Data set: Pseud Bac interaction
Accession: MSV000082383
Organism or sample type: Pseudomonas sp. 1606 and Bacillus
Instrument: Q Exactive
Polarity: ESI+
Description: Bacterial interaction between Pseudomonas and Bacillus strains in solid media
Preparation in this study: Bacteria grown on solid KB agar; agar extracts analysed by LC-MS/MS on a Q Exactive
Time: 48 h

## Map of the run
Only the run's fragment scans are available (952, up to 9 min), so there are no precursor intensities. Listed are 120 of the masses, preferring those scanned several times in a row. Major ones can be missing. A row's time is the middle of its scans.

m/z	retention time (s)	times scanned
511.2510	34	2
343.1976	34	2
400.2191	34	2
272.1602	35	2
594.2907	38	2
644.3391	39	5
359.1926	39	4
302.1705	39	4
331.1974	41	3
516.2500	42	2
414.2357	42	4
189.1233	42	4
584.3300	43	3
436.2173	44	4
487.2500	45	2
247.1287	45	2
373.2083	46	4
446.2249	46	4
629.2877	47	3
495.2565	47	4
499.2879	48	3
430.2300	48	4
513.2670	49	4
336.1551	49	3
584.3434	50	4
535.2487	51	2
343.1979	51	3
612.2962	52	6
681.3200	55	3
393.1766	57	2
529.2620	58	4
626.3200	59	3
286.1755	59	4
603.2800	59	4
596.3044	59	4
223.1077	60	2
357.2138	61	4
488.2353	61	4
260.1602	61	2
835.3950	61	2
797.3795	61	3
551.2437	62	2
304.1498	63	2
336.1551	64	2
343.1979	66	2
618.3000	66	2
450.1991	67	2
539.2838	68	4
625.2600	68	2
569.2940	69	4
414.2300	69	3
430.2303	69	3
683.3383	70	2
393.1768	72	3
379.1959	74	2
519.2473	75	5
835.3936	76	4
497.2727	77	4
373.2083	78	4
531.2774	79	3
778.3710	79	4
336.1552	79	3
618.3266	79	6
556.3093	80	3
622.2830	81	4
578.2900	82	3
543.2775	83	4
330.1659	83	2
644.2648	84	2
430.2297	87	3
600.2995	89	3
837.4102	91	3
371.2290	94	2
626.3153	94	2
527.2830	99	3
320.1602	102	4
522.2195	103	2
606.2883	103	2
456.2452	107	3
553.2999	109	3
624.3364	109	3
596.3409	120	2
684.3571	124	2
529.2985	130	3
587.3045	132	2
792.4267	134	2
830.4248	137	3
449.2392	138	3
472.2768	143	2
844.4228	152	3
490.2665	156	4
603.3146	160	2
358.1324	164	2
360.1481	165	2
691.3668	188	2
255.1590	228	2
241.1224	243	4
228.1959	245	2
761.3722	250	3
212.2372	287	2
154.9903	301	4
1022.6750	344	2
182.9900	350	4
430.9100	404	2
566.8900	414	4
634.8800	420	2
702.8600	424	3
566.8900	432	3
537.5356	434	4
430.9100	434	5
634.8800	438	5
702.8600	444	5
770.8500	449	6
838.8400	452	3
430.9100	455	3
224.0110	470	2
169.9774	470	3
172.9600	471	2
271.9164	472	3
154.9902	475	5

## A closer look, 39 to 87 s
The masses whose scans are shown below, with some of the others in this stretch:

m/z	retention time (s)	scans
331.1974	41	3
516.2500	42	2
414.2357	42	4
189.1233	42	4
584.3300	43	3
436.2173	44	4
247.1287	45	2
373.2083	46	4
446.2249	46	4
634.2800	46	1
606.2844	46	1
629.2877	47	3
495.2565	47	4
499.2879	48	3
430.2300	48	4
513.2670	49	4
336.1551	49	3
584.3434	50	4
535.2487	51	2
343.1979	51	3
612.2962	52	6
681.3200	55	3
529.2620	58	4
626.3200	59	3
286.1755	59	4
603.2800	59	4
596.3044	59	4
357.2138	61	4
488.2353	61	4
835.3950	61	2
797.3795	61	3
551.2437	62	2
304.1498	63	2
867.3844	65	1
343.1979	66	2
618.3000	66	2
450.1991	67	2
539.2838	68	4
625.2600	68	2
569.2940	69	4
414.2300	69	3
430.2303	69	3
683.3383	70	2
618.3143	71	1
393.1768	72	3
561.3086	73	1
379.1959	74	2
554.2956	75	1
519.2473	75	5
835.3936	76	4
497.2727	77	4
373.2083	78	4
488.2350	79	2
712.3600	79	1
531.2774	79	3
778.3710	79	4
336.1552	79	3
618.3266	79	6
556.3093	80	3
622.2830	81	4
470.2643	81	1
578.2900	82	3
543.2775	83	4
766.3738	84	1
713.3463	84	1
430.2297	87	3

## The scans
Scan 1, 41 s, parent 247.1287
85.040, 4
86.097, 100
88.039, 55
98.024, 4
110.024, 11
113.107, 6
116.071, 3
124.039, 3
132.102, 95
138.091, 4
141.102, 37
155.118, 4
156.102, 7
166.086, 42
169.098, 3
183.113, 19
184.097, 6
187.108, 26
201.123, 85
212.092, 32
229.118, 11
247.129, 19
Likely formula C10H18N2O5 ([M+H]+, ion C10H19N2O5+).
Peaks: 247.129 = C10H19N2O5+ precursor | 229.118 = C10H17N2O4+ (H2O lost) | 212.092 = C10H14NO4+ (H2O + NH3 lost) | 201.123 = C9H17N2O3+ (CH2O2 lost) | 187.108 = C8H15N2O3+ (C2H4O2 lost) | 184.097 = C9H14NO3+ (CH5NO2 lost) | 183.113 = C9H15N2O2+ (CH2O2 + H2O lost) | 166.086 = C9H12NO2+ | 156.102 = C8H14NO2+ (C2H5NO3 lost) | 155.118 = C8H15N2O+ (C2H4O4 lost) | 141.102 = C7H13N2O+ | 132.102 = C6H14NO2+ | 113.107 = C6H13N2+ | 110.024 = C5H4NO2+ | 88.039 = C3H6NO2+ | 86.097 = C5H12N+

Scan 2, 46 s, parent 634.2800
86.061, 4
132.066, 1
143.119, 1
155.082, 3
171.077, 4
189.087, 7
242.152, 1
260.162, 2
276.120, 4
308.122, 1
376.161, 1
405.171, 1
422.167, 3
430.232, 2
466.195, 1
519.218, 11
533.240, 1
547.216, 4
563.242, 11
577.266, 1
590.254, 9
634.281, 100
By mass alone: 132.066 C5H10NO3+, 86.061 C4H8NO+.

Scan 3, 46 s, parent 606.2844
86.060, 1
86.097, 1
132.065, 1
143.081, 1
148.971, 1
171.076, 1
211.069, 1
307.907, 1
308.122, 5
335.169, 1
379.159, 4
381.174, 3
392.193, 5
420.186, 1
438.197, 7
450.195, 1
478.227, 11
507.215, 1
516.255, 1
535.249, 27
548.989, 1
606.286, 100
Tentative composition C25H41N7NaO9+.
Peaks: 606.286 = C25H41N7NaO9+ precursor | 420.186 = C17H27N5NaO6+ | 308.122 = C12H19N3NaO5+ | 171.076 = C7H11N2O3+ | 86.060 = C4H8NO+

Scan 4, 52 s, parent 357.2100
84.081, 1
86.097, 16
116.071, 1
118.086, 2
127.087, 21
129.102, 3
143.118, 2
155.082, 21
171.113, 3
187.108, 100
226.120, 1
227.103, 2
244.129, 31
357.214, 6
By mass alone: 155.082 C7H11N2O2+, 127.087 C6H11N2O+, 86.097 C5H12N+. Possible markers: 86.097 (leucine or isoleucine immonium).

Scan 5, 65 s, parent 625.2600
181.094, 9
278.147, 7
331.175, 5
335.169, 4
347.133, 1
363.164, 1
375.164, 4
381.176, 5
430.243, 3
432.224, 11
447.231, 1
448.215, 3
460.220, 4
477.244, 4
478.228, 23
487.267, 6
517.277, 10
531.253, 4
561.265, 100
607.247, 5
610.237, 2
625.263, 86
Tentative composition C25H42N6NaO9S+. This ion alone may not settle the call.
Peaks: 625.263 = C25H42N6NaO9S+ precursor | 561.265 = C24H38N6NaO8+ (CH4OS lost) | 478.228 = C20H33N5NaO7+ | 181.094 = C7H14N2NaO2+

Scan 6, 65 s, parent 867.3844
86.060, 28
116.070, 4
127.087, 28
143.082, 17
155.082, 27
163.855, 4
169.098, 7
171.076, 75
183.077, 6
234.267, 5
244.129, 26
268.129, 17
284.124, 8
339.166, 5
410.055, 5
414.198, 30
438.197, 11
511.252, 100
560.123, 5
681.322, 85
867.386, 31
Tentative composition C36H55N10O15+.
Peaks: 867.386 = C36H55N10O15+ precursor | 284.124 = C12H18N3O5+ | 268.129 = C12H18N3O4+ | 244.129 = C10H18N3O4+ | 183.077 = C8H11N2O3+ | 171.076 = C7H11N2O3+ | 169.098 = C8H13N2O2+ | 155.082 = C7H11N2O2+ | 143.082 = C6H11N2O2+ | 127.087 = C6H11N2O+ | 86.060 = C4H8NO+

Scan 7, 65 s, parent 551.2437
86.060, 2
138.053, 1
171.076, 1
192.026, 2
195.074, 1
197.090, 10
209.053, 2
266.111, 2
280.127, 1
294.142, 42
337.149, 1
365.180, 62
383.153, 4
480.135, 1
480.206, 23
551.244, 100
Tentative composition C22H36N6NaO9+.
Peaks: 551.244 = C22H36N6NaO9+ precursor | 480.206 = C19H31N5NaO8+ (C3H5NO lost) | 294.142 = C12H21N3NaO4+ | 197.090 = C7H14N2NaO3+

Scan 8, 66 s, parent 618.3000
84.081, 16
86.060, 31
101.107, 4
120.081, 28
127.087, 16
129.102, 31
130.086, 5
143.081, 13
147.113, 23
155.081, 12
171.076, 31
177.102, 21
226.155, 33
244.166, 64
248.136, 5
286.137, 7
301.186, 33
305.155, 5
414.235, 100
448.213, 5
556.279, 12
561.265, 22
By mass alone: 171.076 C7H11N2O3+, 147.113 C6H15N2O2+, 129.102 C6H13N2O+, 127.087 C6H11N2O+, 120.081 C8H10N+, 86.060 C4H8NO+, 84.081 C5H10N+. Possible markers: 120.081 (phenylalanine immonium), 84.081 (lysine or pipecolate immonium).

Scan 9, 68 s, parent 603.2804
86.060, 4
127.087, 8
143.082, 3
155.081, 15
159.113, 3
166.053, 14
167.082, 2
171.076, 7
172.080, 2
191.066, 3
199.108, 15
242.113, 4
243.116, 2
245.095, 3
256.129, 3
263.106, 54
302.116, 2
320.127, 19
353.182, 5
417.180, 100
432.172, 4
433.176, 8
Likely formula C25H42N6O9S ([M+H]+, ion C25H43N6O9S+).
Peaks: 433.176 = C17H29N4O7S+ | 417.180 = C17H29N4O6S+ | 353.182 = C16H25N4O5+ | 199.108 = C9H15N2O3+ | 171.076 = C7H11N2O3+ | 166.053 = C5H12NO3S+ | 155.081 = C7H11N2O2+ | 127.087 = C6H11N2O+

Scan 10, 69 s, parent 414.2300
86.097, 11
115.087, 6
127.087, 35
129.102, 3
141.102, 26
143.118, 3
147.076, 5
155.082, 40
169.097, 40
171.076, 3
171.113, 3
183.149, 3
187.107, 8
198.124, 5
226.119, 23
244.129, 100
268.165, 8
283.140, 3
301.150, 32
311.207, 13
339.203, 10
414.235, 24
By mass alone: 169.097 C8H13N2O2+, 155.082 C7H11N2O2+, 141.102 C7H13N2O+, 127.087 C6H11N2O+, 115.087 C5H11N2O+, 86.097 C5H12N+.

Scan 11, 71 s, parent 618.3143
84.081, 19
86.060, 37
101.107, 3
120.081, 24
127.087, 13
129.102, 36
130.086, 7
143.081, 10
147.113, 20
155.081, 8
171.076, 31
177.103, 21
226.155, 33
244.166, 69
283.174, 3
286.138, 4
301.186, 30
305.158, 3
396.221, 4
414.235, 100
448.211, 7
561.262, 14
By mass alone: 171.076 C7H11N2O3+, 147.113 C6H15N2O2+, 129.102 C6H13N2O+, 127.087 C6H11N2O+, 120.081 C8H10N+, 86.060 C4H8NO+, 84.081 C5H10N+. Possible markers: 120.081 (phenylalanine immonium), 84.081 (lysine or pipecolate immonium).

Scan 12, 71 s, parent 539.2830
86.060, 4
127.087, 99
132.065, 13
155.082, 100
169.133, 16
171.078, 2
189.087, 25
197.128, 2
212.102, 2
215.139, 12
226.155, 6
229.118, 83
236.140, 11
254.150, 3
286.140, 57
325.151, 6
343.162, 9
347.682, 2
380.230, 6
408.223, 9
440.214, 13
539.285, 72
Tentative composition C24H39N6O8+.
Peaks: 539.285 = C24H39N6O8+ precursor | 440.214 = C19H30N5O7+ (C5H9NO lost) | 408.223 = C19H30N5O5+ | 343.162 = C14H23N4O6+ | 325.151 = C14H21N4O5+ | 286.140 = C12H20N3O5+ | 236.140 = C12H18N3O2+ | 229.118 = C10H17N2O4+ | 226.155 = C11H20N3O2+ | 215.139 = C10H19N2O3+ | 189.087 = C7H13N2O4+ | 169.133 = C9H17N2O+ | 155.082 = C7H11N2O2+ | 132.065 = C5H10NO3+ | 127.087 = C6H11N2O+

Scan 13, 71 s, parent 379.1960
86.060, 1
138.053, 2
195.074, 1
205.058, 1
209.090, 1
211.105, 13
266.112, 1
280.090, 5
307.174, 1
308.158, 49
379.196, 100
Tentative composition C16H28N4NaO5+.
Peaks: 379.196 = C16H28N4NaO5+ precursor | 308.158 = C13H23N3NaO4+ (C3H5NO lost) | 280.090 = C10H15N3NaO5+ (C6H13N lost) | 211.105 = C8H16N2NaO3+

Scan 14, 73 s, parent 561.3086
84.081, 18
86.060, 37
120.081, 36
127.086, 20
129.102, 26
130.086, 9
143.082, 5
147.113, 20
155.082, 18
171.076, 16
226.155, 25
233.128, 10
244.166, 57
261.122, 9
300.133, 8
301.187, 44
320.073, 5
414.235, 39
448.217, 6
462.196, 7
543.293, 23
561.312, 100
By mass alone: 171.076 C7H11N2O3+, 155.082 C7H11N2O2+, 147.113 C6H15N2O2+, 143.082 C6H11N2O2+, 130.086 C6H12NO2+, 129.102 C6H13N2O+, 127.086 C6H11N2O+, 120.081 C8H10N+, 86.060 C4H8NO+, 84.081 C5H10N+. Possible markers: 120.081 (phenylalanine immonium), 84.081 (lysine or pipecolate immonium).

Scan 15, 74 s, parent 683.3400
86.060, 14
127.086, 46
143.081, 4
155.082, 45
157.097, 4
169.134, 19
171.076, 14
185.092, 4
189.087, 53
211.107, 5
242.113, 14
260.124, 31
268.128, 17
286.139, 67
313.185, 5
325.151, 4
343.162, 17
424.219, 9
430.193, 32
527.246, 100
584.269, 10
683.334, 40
Likely formula C29H46N8O11 ([M+H]+, ion C29H47N8O11+).
Peaks: 683.334 = C29H47N8O11+ precursor | 584.269 = C24H38N7O10+ (C5H9NO lost) | 527.246 = C22H35N6O9+ | 430.193 = C17H28N5O8+ | 313.185 = C13H29O8+ | 286.139 = C12H20N3O5+ | 268.128 = C10H16N6O3+• | 260.124 = C10H18N3O5+ | 242.113 = C10H16N3O4+ | 211.107 = C10H15N2O3+ | 189.087 = C7H13N2O4+ | 171.076 = C7H11N2O3+ | 169.134 = C9H17N2O+ | 155.082 = C7H11N2O2+ | 143.081 = C6H11N2O2+ | 127.086 = C6H11N2O+ | 86.060 = C4H8NO+

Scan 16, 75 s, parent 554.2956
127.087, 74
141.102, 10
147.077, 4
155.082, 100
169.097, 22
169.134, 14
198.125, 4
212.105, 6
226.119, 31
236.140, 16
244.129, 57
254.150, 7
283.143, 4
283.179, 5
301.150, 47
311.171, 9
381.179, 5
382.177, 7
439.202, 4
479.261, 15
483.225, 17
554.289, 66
By mass alone: 169.134 C9H17N2O+, 169.097 C8H13N2O2+, 155.082 C7H11N2O2+, 141.102 C7H13N2O+, 127.087 C6H11N2O+.

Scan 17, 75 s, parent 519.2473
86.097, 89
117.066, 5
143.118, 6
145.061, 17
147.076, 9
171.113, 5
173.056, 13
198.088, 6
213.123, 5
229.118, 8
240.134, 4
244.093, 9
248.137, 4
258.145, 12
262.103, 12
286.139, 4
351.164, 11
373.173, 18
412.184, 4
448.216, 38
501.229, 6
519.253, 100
By mass alone: 173.056 C6H9N2O4+, 171.113 C8H15N2O2+, 147.076 C5H11N2O3+, 145.061 C5H9N2O3+, 143.118 C7H15N2O+, 117.066 C4H9N2O2+, 86.097 C5H12N+. Possible markers: 86.097 (leucine or isoleucine immonium).

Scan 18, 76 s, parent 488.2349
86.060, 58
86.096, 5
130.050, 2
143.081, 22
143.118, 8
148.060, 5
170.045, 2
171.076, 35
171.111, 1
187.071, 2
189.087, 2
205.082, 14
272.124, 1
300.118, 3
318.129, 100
Tentatively CC(C)CC(NC(=O)CN)C(=O)N1CC(O)CC1C(=O)NCC(=O)NC(CCC(=O)O)C(=O)O or a related isomer (C20H33N5O9, [M+H]+). Class: Carboxylic acids and derivatives.
Candidates for C20H33N5O9 [M+H]+, with the chance of each: CC(C)CC(NC(=O)CN)C(=O)N1CC(O)CC1C(=O)NCC(=O)NC(CCC(=O)O)C(=O)O (0.41) | CCC(C)C(NC(=O)CN)C(=O)N1CC(O)CC1C(=O)NCC(=O)NC(CCC(=O)O)C(=O)O (in silico) (0.04) | something else (0.55)
Peaks: 318.129 = C12H20N3O7+ | 205.082 = C7H13N2O5+ | 171.076 = C7H11N2O3+ | 148.060 = C5H10NO4+ | 143.118 = C7H15N2O+ | 143.081 = C6H11N2O2+ | 86.096 = C5H12N+ | 86.060 = C4H8NO+

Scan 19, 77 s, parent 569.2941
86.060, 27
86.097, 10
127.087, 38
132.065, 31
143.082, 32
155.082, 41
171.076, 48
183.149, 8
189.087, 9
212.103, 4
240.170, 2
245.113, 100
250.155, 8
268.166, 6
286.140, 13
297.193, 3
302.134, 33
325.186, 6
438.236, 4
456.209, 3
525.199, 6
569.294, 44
Tentative composition C25H41N6O9+.
Candidates for C25H40N6O9 [M+H]+, with the chance of each: CC(C)CC(NC(=O)C1CCCN1C(=O)CN)C(=O)NCC(=O)N1CC(O)CC1C(=O)N1CC(O)CC1C(=O)O (in silico) (0.14) | something else (0.86)
Peaks: 569.294 = C25H41N6O9+ precursor | 302.134 = C12H20N3O6+ | 286.140 = C12H20N3O5+ | 268.166 = C13H22N3O3+ | 250.155 = C13H20N3O2+ | 245.113 = C10H17N2O5+ | 189.087 = C7H13N2O4+ | 183.149 = C10H19N2O+ | 171.076 = C7H11N2O3+ | 155.082 = C7H11N2O2+ | 143.082 = C6H11N2O2+ | 132.065 = C5H10NO3+ | 127.087 = C6H11N2O+ | 86.097 = C5H12N+ | 86.060 = C4H8NO+

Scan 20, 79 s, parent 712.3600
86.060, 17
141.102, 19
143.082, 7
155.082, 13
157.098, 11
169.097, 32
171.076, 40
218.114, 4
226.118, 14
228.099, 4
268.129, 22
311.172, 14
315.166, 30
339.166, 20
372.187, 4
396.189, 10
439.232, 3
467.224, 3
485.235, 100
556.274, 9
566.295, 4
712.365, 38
By mass alone: 171.076 C7H11N2O3+, 169.097 C8H13N2O2+, 155.082 C7H11N2O2+, 141.102 C7H13N2O+, 86.060 C4H8NO+.

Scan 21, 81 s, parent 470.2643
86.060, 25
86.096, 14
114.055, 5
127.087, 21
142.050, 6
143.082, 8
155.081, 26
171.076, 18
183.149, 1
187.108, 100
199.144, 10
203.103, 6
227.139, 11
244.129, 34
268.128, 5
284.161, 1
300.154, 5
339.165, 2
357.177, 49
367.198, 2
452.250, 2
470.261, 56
By mass alone: 171.076 C7H11N2O3+, 155.081 C7H11N2O2+, 143.082 C6H11N2O2+, 142.050 C6H8NO3+, 127.087 C6H11N2O+, 114.055 C5H8NO2+, 86.096 C5H12N+, 86.060 C4H8NO+.

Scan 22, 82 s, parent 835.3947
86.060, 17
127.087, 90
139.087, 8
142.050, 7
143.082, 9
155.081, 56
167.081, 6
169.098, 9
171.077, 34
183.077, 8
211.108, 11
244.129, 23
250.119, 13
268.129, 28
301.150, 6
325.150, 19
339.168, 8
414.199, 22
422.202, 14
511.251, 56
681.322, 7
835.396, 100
Likely formula C36H54N10O13 ([M+H]+, ion C36H55N10O13+).
Candidates for C36H54N10O13 [M+H]+, with the chance of each: CC(NC(=O)C1CCCN1C(=O)CNC(=O)C1CC(O)CN1C(=O)C1CCCN1C(=O)CNC(=O)C1CC(O)CN1C(=O)C1CCCN1C(=O)CN)C(=O)NCC(=O)O (in silico) (0.18) | something else (0.82)
Peaks: 835.396 = C36H55N10O13+ precursor | 268.129 = C12H18N3O4+ | 250.119 = C12H16N3O3+ | 244.129 = C10H18N3O4+ | 211.108 = C10H15N2O3+ | 183.077 = C8H11N2O3+ | 171.077 = C7H11N2O3+ | 169.098 = C8H13N2O2+ | 167.081 = C8H11N2O2+ | 155.081 = C7H11N2O2+ | 143.082 = C6H11N2O2+ | 142.050 = C6H8NO3+ | 139.087 = C7H11N2O+ | 127.087 = C6H11N2O+ | 86.060 = C4H8NO+

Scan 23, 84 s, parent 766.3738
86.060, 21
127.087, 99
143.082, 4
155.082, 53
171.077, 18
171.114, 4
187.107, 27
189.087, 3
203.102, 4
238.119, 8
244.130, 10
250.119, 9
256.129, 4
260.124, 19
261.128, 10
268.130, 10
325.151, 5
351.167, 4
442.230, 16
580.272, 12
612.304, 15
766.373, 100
Likely formula C33H51N9O12 ([M+H]+, ion C33H52N9O12+).
Peaks: 766.373 = C33H52N9O12+ precursor | 580.272 = C25H38N7O9+ | 260.124 = C10H18N3O5+ | 256.129 = C11H18N3O4+ | 250.119 = C12H16N3O3+ | 238.119 = C11H16N3O3+ | 187.107 = C8H15N2O3+ | 171.077 = C7H11N2O3+ | 155.082 = C7H11N2O2+ | 127.087 = C6H11N2O+ | 86.060 = C4H8NO+

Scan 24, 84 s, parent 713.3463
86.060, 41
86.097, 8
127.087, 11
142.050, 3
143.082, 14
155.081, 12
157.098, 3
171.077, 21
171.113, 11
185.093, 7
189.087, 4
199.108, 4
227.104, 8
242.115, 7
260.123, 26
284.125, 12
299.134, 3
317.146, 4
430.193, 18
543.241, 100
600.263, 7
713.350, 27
Tentative composition C30H49N8O12+. This ion alone may not settle the call.
Peaks: 713.350 = C30H49N8O12+ precursor | 600.263 = C24H38N7O11+ | 543.241 = C22H35N6O10+ | 260.123 = C10H18N3O5+ | 242.115 = C11H12N7+ | 227.104 = C11H11N6+ | 185.093 = C8H13N2O3+ | 171.113 = C8H15N2O2+ | 171.077 = C7H11N2O3+ | 155.081 = C7H11N2O2+ | 143.082 = C6H11N2O2+ | 127.087 = C6H11N2O+ | 86.097 = C5H12N+ | 86.060 = C4H8NO+

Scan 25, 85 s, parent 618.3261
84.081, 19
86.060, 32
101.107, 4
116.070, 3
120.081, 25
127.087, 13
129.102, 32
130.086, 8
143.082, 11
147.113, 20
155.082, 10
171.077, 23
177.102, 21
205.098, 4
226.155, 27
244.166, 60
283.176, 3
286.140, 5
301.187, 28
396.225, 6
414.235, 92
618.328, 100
[M+H]+ of C29H43N7O8; probably NCCCCC(NC(=O)C1CCCN1C(=O)CNC(=O)C1CC(O)CN1C(=O)C(Cc1ccccc1)NC(=O)CN)C(=O)O or a near isomer. Class: Carboxylic acids and derivatives.
Peaks: 618.328 = C29H44N7O8+ precursor | 414.235 = C18H32N5O6+ | 396.225 = C18H30N5O5+ | 301.187 = C13H25N4O4+ | 286.140 = C12H20N3O5+ | 244.166 = C11H22N3O3+ | 226.155 = C11H20N3O2+ | 177.102 = C10H13N2O+ | 171.077 = C7H11N2O3+ | 155.082 = C7H11N2O2+ | 147.113 = C6H15N2O2+ | 143.082 = C6H11N2O2+ | 130.086 = C6H12NO2+ | 129.102 = C6H13N2O+ | 127.087 = C6H11N2O+ | 120.081 = C8H10N+ | 101.107 = C5H13N2+ | 86.060 = C4H8NO+ | 84.081 = C5H10N+

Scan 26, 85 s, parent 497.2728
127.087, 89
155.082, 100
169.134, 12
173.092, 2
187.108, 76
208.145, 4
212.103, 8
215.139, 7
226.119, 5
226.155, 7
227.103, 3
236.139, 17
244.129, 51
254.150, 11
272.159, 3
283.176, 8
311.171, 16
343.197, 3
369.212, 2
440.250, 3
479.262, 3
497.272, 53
[M+H]+ of C22H36N6O7; probably CC(NC(=O)C1CCCN1C(=O)CNC(=O)C(NC(=O)C1CCCN1C(=O)CN)C(C)C)C(=O)O or a near isomer.
Peaks: 497.272 = C22H37N6O7+ precursor | 311.171 = C14H23N4O4+ | 254.150 = C12H20N3O3+ | 244.129 = C10H18N3O4+ | 236.139 = C12H18N3O2+ | 226.155 = C11H20N3O2+ | 226.119 = C10H16N3O3+ | 215.139 = C10H19N2O3+ | 212.103 = C9H14N3O3+ | 187.108 = C8H15N2O3+ | 169.134 = C9H17N2O+ | 155.082 = C7H11N2O2+ | 127.087 = C6H11N2O+

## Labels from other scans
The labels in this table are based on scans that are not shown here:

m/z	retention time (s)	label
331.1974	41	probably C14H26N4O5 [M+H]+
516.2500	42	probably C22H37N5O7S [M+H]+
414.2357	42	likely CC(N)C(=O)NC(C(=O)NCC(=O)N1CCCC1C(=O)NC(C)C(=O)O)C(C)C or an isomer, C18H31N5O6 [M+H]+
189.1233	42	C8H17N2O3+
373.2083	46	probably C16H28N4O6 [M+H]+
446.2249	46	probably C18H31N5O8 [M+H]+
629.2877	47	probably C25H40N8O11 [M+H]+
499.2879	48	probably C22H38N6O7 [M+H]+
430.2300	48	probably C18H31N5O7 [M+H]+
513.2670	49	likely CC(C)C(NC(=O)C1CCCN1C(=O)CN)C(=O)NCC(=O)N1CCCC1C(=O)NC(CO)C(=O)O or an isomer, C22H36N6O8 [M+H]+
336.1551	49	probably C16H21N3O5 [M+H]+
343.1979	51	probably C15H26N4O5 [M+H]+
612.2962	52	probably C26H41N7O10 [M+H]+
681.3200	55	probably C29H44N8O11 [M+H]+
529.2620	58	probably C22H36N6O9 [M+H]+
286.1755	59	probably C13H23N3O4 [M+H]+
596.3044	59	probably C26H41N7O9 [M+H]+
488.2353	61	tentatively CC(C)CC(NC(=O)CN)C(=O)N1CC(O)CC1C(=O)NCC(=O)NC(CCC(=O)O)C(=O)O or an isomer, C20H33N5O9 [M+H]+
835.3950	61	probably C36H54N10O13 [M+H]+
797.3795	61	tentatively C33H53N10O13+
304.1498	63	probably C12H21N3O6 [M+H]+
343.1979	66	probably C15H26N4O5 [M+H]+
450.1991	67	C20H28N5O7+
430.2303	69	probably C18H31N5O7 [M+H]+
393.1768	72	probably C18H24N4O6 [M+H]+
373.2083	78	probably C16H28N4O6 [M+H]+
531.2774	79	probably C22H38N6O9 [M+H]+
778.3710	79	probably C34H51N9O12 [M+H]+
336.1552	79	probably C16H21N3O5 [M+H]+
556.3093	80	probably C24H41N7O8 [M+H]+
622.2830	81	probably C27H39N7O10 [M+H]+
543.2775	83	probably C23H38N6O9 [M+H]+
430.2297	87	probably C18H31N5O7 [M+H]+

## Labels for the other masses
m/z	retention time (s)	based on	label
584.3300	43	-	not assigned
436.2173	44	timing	probably [M+Na]+ of the molecule that gives 414.2357 (C18H31N5O6)
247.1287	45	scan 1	probably C10H18N2O5 [M+H]+
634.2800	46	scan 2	not assigned
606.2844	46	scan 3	tentatively C25H41N7NaO9+
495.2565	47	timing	probably [M+H-H2O]+ of the molecule that gives 513.2670 (C22H36N6O8)
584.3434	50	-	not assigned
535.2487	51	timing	probably [M+Na]+ of the molecule that gives 513.2670 (C22H36N6O8)
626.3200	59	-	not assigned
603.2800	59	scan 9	probably C25H42N6O9S [M+H]+
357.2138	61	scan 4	not assigned
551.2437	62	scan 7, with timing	probably [M+Na]+ of the molecule that gives 529.2620 (C22H36N6O9)
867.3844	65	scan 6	tentatively C36H55N10O15+
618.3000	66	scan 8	not assigned
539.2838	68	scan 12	tentatively C24H39N6O8+
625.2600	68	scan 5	tentatively C25H42N6NaO9S+
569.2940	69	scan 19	tentatively C25H41N6O9+
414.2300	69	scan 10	not assigned
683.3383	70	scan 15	probably C29H46N8O11 [M+H]+
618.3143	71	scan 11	not assigned
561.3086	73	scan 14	not assigned
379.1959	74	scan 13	tentatively C16H28N4NaO5+
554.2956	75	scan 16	not assigned
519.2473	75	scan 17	not assigned
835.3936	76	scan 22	probably C36H54N10O13 [M+H]+
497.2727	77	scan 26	likely CC(NC(=O)C1CCCN1C(=O)CNC(=O)C(NC(=O)C1CCCN1C(=O)CN)C(C)C)C(=O)O or an isomer, C22H36N6O7 [M+H]+
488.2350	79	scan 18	tentatively CC(C)CC(NC(=O)CN)C(=O)N1CC(O)CC1C(=O)NCC(=O)NC(CCC(=O)O)C(=O)O or an isomer, C20H33N5O9 [M+H]+
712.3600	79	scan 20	not assigned
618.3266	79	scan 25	likely NCCCCC(NC(=O)C1CCCN1C(=O)CNC(=O)C1CC(O)CN1C(=O)C(Cc1ccccc1)NC(=O)CN)C(=O)O or an isomer, C29H43N7O8 [M+H]+
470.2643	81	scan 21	not assigned
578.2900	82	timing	probably [M+Na]+ of the molecule that gives 556.3093 (C24H41N7O8)
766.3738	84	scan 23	probably C33H51N9O12 [M+H]+
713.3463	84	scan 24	tentatively C30H49N8O12+

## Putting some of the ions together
- At 42 s, 2 masses probably come from one molecule, likely CC(N)C(=O)NC(C(=O)NCC(=O)N1CCCC1C(=O)NC(C)C(=O)O)C(C)C or an isomer (C18H31N5O6): 414.2357 [M+H]+ and 436.2173 [M+Na]+.
- At 49 s, 3 masses probably come from one molecule, likely CC(C)C(NC(=O)C1CCCN1C(=O)CN)C(=O)NCC(=O)N1CCCC1C(=O)NC(CO)C(=O)O or an isomer (C22H36N6O8): 513.2670 [M+H]+, 535.2487 [M+Na]+ and 495.2565 [M+H-H2O]+.
- At 58 s, 2 masses probably come from one molecule, C22H36N6O9: 529.2620 [M+H]+ and 551.2437 [M+Na]+.
- At 80 s, 2 masses probably come from one molecule, C24H41N7O8: 556.3093 [M+H]+ and 578.2900 [M+Na]+.